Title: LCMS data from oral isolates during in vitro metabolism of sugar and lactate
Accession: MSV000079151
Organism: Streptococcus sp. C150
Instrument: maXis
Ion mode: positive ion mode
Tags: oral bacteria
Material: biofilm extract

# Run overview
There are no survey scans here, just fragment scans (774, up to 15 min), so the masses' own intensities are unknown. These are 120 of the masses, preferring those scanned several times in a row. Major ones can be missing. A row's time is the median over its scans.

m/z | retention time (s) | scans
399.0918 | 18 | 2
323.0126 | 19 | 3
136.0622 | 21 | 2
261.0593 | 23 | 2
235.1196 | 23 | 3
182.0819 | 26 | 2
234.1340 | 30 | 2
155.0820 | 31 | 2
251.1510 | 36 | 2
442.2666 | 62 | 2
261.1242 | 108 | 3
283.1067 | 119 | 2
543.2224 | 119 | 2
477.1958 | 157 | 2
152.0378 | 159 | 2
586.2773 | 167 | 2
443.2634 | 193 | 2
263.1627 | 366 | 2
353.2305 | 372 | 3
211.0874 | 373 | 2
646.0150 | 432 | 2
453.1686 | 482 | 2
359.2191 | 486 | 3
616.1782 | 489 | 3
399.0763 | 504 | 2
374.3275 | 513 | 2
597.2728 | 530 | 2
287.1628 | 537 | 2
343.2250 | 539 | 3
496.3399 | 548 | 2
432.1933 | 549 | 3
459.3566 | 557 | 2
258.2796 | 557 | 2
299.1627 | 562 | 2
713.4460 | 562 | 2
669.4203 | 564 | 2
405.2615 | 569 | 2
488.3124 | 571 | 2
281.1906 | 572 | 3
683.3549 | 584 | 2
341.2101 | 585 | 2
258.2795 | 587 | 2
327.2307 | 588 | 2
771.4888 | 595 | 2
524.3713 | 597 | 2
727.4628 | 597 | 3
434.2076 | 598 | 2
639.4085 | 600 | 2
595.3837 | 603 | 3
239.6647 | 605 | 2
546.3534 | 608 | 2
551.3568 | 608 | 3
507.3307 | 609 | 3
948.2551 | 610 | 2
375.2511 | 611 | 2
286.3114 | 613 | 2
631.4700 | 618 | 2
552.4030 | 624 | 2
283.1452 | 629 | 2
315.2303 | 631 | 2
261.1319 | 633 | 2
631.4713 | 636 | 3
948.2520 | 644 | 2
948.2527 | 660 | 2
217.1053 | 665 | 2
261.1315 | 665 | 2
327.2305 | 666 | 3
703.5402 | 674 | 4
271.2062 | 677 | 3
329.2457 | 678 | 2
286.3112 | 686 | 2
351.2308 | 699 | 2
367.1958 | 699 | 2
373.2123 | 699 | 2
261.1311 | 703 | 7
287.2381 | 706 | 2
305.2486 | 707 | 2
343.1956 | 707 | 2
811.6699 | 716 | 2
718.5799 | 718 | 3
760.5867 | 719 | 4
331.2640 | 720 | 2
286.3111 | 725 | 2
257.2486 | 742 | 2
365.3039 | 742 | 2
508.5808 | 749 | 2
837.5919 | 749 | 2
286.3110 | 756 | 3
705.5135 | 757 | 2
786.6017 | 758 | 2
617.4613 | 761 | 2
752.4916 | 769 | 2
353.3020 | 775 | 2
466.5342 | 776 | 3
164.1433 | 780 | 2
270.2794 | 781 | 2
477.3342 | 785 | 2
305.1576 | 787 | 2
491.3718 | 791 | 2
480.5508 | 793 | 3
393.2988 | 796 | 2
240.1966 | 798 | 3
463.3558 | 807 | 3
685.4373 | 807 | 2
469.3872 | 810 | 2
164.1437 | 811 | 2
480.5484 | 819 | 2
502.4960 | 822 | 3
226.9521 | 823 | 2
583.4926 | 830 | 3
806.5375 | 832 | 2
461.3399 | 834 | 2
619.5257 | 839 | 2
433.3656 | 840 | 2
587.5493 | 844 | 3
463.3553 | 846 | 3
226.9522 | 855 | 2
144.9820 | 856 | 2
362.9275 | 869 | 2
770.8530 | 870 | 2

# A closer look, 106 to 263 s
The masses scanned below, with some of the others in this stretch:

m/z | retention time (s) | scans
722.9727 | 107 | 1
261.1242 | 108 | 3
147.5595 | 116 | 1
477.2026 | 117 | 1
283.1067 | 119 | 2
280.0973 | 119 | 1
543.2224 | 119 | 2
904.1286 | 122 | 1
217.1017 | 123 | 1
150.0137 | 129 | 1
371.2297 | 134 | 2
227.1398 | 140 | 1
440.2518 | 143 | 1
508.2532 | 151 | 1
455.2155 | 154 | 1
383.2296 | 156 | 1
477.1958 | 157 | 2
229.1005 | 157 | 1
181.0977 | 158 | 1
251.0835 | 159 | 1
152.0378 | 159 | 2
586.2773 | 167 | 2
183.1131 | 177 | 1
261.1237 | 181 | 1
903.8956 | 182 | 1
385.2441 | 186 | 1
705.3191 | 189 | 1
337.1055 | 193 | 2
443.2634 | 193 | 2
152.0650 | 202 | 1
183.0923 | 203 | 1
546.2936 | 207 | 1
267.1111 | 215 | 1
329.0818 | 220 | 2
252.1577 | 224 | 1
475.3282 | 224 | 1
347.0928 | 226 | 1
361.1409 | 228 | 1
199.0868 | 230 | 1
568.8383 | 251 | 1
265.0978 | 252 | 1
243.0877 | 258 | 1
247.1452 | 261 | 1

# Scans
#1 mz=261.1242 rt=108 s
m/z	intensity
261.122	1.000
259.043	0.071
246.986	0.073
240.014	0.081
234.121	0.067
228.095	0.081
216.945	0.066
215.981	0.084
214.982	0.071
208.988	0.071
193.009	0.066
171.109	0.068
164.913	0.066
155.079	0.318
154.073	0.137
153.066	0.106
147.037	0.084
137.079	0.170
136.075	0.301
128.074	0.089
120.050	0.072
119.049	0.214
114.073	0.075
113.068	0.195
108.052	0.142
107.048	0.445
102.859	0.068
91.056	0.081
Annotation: [M+H]+ of C14H16N2O3; a weak lead is cyclo(tyrosyl-prolyl), O=C1NC(Cc2ccc(O)cc2)C(=O)N2CCCC12 or something close to it.

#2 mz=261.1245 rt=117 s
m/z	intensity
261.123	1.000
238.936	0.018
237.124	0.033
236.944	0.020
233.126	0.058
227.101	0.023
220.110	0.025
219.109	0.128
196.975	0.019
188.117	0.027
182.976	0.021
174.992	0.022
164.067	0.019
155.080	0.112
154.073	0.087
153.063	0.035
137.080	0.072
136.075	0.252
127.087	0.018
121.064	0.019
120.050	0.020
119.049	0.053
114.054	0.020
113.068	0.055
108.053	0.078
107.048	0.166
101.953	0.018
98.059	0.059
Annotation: [M+H]+ of C14H16N2O3; a weak lead is cyclo(tyrosyl-prolyl), O=C1NC(Cc2ccc(O)cc2)C(=O)N2CCCC12 or something close to it.
Fragment ions: 98.059 C5H8NO+; 107.048 C7H7O+; 114.054 C5H8NO2+; 119.049 C8H7O+; 121.064 C8H9O+; 127.087 C6H11N2O+; 136.075 C8H10NO+; 155.080 C7H11N2O2+; 233.126 C13H17N2O2+ (loss of CO); 261.123 precursor

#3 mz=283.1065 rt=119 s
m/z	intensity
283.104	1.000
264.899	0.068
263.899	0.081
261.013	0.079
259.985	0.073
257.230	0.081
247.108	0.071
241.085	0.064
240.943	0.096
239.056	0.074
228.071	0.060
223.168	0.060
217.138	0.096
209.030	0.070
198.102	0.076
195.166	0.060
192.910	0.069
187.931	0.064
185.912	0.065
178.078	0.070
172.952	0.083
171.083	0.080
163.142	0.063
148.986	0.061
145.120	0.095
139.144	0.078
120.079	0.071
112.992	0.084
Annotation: The ion is C14H16N2NaO3+. This ion alone may not settle the call.

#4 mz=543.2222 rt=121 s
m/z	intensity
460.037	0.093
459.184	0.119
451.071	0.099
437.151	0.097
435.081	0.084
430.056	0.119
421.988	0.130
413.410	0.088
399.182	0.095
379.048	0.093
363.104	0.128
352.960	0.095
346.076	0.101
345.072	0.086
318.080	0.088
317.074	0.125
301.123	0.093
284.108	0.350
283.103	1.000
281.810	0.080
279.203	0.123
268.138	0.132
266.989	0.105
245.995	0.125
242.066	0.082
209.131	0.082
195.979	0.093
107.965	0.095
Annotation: The ion is C28H32N4NaO6+. This scan alone may not settle the call.
Fragment ions: 346.076 C17H13N3NaO4+

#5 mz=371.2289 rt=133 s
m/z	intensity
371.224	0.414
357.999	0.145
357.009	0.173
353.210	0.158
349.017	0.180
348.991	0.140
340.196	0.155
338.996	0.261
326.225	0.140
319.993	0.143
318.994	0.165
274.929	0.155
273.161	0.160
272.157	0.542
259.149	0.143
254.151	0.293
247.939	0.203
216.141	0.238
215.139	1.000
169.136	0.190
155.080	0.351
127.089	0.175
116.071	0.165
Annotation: The ion is C17H31N4O5+. This scan alone may not settle the call.

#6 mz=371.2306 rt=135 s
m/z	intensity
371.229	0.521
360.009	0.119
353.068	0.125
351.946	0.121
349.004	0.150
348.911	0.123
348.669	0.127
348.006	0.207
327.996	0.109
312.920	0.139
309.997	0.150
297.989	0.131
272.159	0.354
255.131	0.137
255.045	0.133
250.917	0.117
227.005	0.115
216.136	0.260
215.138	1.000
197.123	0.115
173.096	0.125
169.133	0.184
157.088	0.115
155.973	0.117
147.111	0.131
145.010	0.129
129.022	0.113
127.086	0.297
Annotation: Ion C17H31N4O5+, likely [M+H]+ of C17H30N4O5; structure open. This scan alone may not settle the call.
Fragment ions: 127.086 C6H11N2O+; 147.111 C6H15N2O2+; 169.133 C9H17N2O+; 173.096 C12H13O+; 197.123 C5H17N4O4+; 215.138 C10H19N2O3+; 255.131 C12H19N2O4+; 272.159 C12H22N3O4+ (loss of C5H9NO); 371.229 precursor
Structure candidates for C17H30N4O5 [M+H]+, most likely first: CC(C)C(N)C(=O)NCC(=O)N1CCCC1C(=O)NC(C(=O)O)C(C)C (in silico) (20%); none of these (80%)

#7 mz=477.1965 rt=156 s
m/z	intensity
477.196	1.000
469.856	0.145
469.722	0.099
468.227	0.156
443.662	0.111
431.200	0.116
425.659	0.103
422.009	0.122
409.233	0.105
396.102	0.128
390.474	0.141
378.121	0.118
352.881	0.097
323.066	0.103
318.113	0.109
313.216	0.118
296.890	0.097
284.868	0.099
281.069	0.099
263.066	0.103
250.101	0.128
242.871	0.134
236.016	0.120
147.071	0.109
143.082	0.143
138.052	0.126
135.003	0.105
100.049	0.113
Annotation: The ion is C20H30N4NaO8+. This ion alone may not settle the call.

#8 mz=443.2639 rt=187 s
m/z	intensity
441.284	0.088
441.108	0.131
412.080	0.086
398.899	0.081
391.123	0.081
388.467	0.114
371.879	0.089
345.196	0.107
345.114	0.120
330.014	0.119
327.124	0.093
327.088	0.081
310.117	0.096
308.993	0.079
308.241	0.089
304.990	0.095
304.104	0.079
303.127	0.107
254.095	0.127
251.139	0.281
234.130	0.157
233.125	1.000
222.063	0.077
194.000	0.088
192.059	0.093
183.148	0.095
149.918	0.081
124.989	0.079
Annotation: The ion is C22H36N4NaO4+. This scan alone may not settle the call.

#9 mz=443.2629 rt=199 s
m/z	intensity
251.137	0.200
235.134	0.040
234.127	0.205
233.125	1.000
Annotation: The ion is C22H36N4NaO4+.

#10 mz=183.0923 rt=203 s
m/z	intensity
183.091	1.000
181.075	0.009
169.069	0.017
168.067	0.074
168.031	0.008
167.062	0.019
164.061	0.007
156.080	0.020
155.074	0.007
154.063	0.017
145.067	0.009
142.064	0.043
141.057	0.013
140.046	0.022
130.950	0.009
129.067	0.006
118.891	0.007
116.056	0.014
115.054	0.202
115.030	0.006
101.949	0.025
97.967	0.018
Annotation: Likely Harman, Cc1nccc2c1[nH]c1ccccc12 (C12H10N2, [M+H]+).
Fragment ions: 115.054 C9H7+ (loss of C3H4N2); 142.064 C10H8N+ (loss of C2H3N); 156.080 C11H10N+ (loss of HCN); 167.062 C11H7N2+ (loss of CH4); 183.091 precursor
Structure candidates for C12H10N2 [M+H]+, most likely first: Harman, Cc1nccc2c1[nH]c1ccccc12 (88%); none of these (12%)

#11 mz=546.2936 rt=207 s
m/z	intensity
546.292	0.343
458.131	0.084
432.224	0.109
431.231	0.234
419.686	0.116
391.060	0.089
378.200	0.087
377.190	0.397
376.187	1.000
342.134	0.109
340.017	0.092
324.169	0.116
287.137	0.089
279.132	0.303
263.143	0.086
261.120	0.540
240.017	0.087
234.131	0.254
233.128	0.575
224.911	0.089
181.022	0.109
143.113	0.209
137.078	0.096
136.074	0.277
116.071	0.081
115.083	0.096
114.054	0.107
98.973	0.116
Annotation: Ion C27H40N5O7+, likely [M+H]+ of C27H39N5O7; structure open. This scan alone may not settle the call.
Fragment ions: 114.054 C5H8NO2+; 116.071 C5H10NO2+; 233.128 C13H17N2O2+; 263.143 C19H19O+; 342.134 C19H20NO5+; 546.292 precursor

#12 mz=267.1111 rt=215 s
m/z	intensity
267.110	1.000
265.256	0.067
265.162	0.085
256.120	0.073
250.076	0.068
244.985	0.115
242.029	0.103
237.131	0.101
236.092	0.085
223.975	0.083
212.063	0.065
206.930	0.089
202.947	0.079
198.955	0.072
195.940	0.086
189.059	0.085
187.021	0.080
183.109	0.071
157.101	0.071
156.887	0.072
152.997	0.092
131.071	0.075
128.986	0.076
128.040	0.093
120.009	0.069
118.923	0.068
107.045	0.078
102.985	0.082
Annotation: Tentative composition C14H16N2NaO2+. This ion alone may not settle the call.

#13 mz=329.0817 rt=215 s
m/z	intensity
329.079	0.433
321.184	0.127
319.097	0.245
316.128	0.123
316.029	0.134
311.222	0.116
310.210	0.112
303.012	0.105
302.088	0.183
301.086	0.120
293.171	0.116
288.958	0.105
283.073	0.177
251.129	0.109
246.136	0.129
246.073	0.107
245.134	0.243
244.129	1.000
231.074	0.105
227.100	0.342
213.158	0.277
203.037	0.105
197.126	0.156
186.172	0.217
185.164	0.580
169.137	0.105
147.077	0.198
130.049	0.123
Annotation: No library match. Formula: undetermined. Mass differences fit CO to 301.086, CH2O2 to 283.073.

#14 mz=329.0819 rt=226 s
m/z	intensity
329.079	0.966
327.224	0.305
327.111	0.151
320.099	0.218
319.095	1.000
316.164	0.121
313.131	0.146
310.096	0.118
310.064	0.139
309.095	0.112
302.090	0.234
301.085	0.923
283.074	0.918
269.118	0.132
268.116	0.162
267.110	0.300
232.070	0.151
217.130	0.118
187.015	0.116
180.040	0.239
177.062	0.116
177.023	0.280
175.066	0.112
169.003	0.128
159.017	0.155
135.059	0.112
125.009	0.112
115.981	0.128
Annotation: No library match. Formula: undetermined. Mass differences fit CO to 301.085, CH2O2 to 283.074.

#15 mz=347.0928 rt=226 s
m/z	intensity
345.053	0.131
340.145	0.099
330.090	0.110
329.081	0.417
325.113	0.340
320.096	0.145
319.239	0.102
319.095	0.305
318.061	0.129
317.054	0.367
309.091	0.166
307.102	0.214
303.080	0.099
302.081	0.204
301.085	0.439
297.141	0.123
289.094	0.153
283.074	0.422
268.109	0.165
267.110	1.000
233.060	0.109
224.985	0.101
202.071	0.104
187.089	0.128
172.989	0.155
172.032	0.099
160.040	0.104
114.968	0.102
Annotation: Tentative composition C21H15O5+. This scan alone may not settle the call. Much of the strong signal is not assigned to this ion.

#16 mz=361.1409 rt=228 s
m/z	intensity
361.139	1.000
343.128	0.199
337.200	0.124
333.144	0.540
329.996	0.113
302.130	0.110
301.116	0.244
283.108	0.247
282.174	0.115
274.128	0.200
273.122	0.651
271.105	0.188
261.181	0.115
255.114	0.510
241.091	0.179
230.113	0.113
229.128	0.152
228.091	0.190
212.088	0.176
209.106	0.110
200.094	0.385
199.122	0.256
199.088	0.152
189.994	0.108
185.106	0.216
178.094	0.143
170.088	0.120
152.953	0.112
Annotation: Tentative composition C18H21N2O6+.
Fragment ions: 185.106 C12H13N2+; 199.088 C12H11N2O+; 199.122 C13H15N2+; 209.106 C14H13N2+; 255.114 C15H15N2O2+; 273.122 C15H17N2O3+ (loss of C3H4O3); 283.108 C16H15N2O3+ (loss of C2H6O3); 301.116 C16H17N2O4+ (loss of C2H4O2); 333.144 C17H21N2O5+ (loss of CO); 343.128 C18H19N2O5+ (loss of H2O); 361.139 precursor

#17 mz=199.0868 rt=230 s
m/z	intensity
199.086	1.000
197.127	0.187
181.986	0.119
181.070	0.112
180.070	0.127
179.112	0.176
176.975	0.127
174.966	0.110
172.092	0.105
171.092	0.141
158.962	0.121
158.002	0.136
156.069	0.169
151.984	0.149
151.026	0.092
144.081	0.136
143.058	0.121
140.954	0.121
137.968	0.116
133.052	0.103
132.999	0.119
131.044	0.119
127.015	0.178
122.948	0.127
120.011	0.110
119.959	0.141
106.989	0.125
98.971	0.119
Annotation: Tentative composition C12H11N2O+. Possibly formed in the source. Much of the strong signal is not assigned to this ion.

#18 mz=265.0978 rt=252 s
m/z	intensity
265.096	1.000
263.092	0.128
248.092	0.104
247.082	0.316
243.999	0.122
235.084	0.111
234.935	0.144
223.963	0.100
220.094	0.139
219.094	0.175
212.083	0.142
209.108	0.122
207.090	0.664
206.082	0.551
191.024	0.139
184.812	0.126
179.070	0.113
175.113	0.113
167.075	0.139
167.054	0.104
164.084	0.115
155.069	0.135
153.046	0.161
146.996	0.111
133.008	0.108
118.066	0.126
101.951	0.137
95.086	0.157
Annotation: Tentative composition C16H13N2O2+.

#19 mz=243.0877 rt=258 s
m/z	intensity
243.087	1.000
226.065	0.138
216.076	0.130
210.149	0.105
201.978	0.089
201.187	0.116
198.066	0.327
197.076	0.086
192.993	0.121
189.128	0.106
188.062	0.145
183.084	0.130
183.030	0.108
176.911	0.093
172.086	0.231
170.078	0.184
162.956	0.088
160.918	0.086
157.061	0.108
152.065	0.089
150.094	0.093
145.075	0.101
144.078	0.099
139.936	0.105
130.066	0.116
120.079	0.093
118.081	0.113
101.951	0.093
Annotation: The ion is C12H11N4O2+. This scan alone may not settle the call.

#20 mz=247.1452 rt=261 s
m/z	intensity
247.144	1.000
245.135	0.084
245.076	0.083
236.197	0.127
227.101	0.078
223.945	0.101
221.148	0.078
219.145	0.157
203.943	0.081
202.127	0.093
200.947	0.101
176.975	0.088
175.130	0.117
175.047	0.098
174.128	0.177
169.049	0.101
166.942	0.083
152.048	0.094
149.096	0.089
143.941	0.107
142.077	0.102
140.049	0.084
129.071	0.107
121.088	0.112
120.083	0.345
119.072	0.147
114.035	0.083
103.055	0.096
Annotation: Tentative composition C14H19N2O2+. This scan alone may not settle the call.

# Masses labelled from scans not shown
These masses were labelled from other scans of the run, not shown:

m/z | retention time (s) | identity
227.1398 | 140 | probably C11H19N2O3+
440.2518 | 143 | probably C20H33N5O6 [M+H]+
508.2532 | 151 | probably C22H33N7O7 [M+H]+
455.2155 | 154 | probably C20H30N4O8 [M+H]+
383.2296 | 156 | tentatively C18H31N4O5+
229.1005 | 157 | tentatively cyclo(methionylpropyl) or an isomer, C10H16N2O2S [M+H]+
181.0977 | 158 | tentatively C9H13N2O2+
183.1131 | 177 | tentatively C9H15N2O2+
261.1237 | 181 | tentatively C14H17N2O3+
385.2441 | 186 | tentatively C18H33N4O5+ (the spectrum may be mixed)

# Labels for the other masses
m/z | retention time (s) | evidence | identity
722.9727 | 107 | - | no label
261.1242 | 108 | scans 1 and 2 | tentatively cyclo(tyrosyl-prolyl) or an isomer, C14H16N2O3 [M+H]+
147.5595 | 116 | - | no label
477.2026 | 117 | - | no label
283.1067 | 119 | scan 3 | probably C14H16N2NaO3+
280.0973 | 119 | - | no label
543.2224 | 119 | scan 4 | probably C28H32N4NaO6+
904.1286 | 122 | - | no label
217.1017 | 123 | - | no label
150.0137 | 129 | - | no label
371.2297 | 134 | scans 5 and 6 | probably C17H30N4O5 [M+H]+
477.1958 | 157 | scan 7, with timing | probably [M+Na]+ of the molecule that gives 455.2155 (C20H30N4O8)
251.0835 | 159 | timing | probably [M+Na]+ of the molecule that gives 229.1005 (tentatively cyclo(methionylpropyl) or an isomer)
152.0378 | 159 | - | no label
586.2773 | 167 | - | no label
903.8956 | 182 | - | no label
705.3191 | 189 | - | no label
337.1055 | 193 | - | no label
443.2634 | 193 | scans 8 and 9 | probably C22H36N4NaO4+
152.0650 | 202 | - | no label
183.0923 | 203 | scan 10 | likely Harman, C12H10N2 [M+H]+
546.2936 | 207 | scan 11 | probably C27H39N5O7 [M+H]+
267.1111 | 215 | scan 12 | tentatively C14H16N2NaO2+
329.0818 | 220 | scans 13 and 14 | no label
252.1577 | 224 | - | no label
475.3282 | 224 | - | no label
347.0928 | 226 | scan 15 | tentatively C21H15O5+ (the spectrum may be mixed)
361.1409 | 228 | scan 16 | tentatively C18H21N2O6+
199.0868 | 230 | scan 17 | tentatively C12H11N2O+ (the spectrum may be mixed)
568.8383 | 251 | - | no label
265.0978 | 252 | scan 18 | tentatively C16H13N2O2+
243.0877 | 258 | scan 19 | probably C12H11N4O2+
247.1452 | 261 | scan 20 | tentatively C14H19N2O2+

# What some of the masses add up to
- At 154 s, 2 masses probably come from one molecule, C20H30N4O8: 455.2155 [M+H]+ and 477.1958 [M+Na]+.
- At 157 s, 2 masses probably come from one molecule, tentatively cyclo(methionylpropyl) or an isomer (C10H16N2O2S): 229.1005 [M+H]+ and 251.0835 [M+Na]+.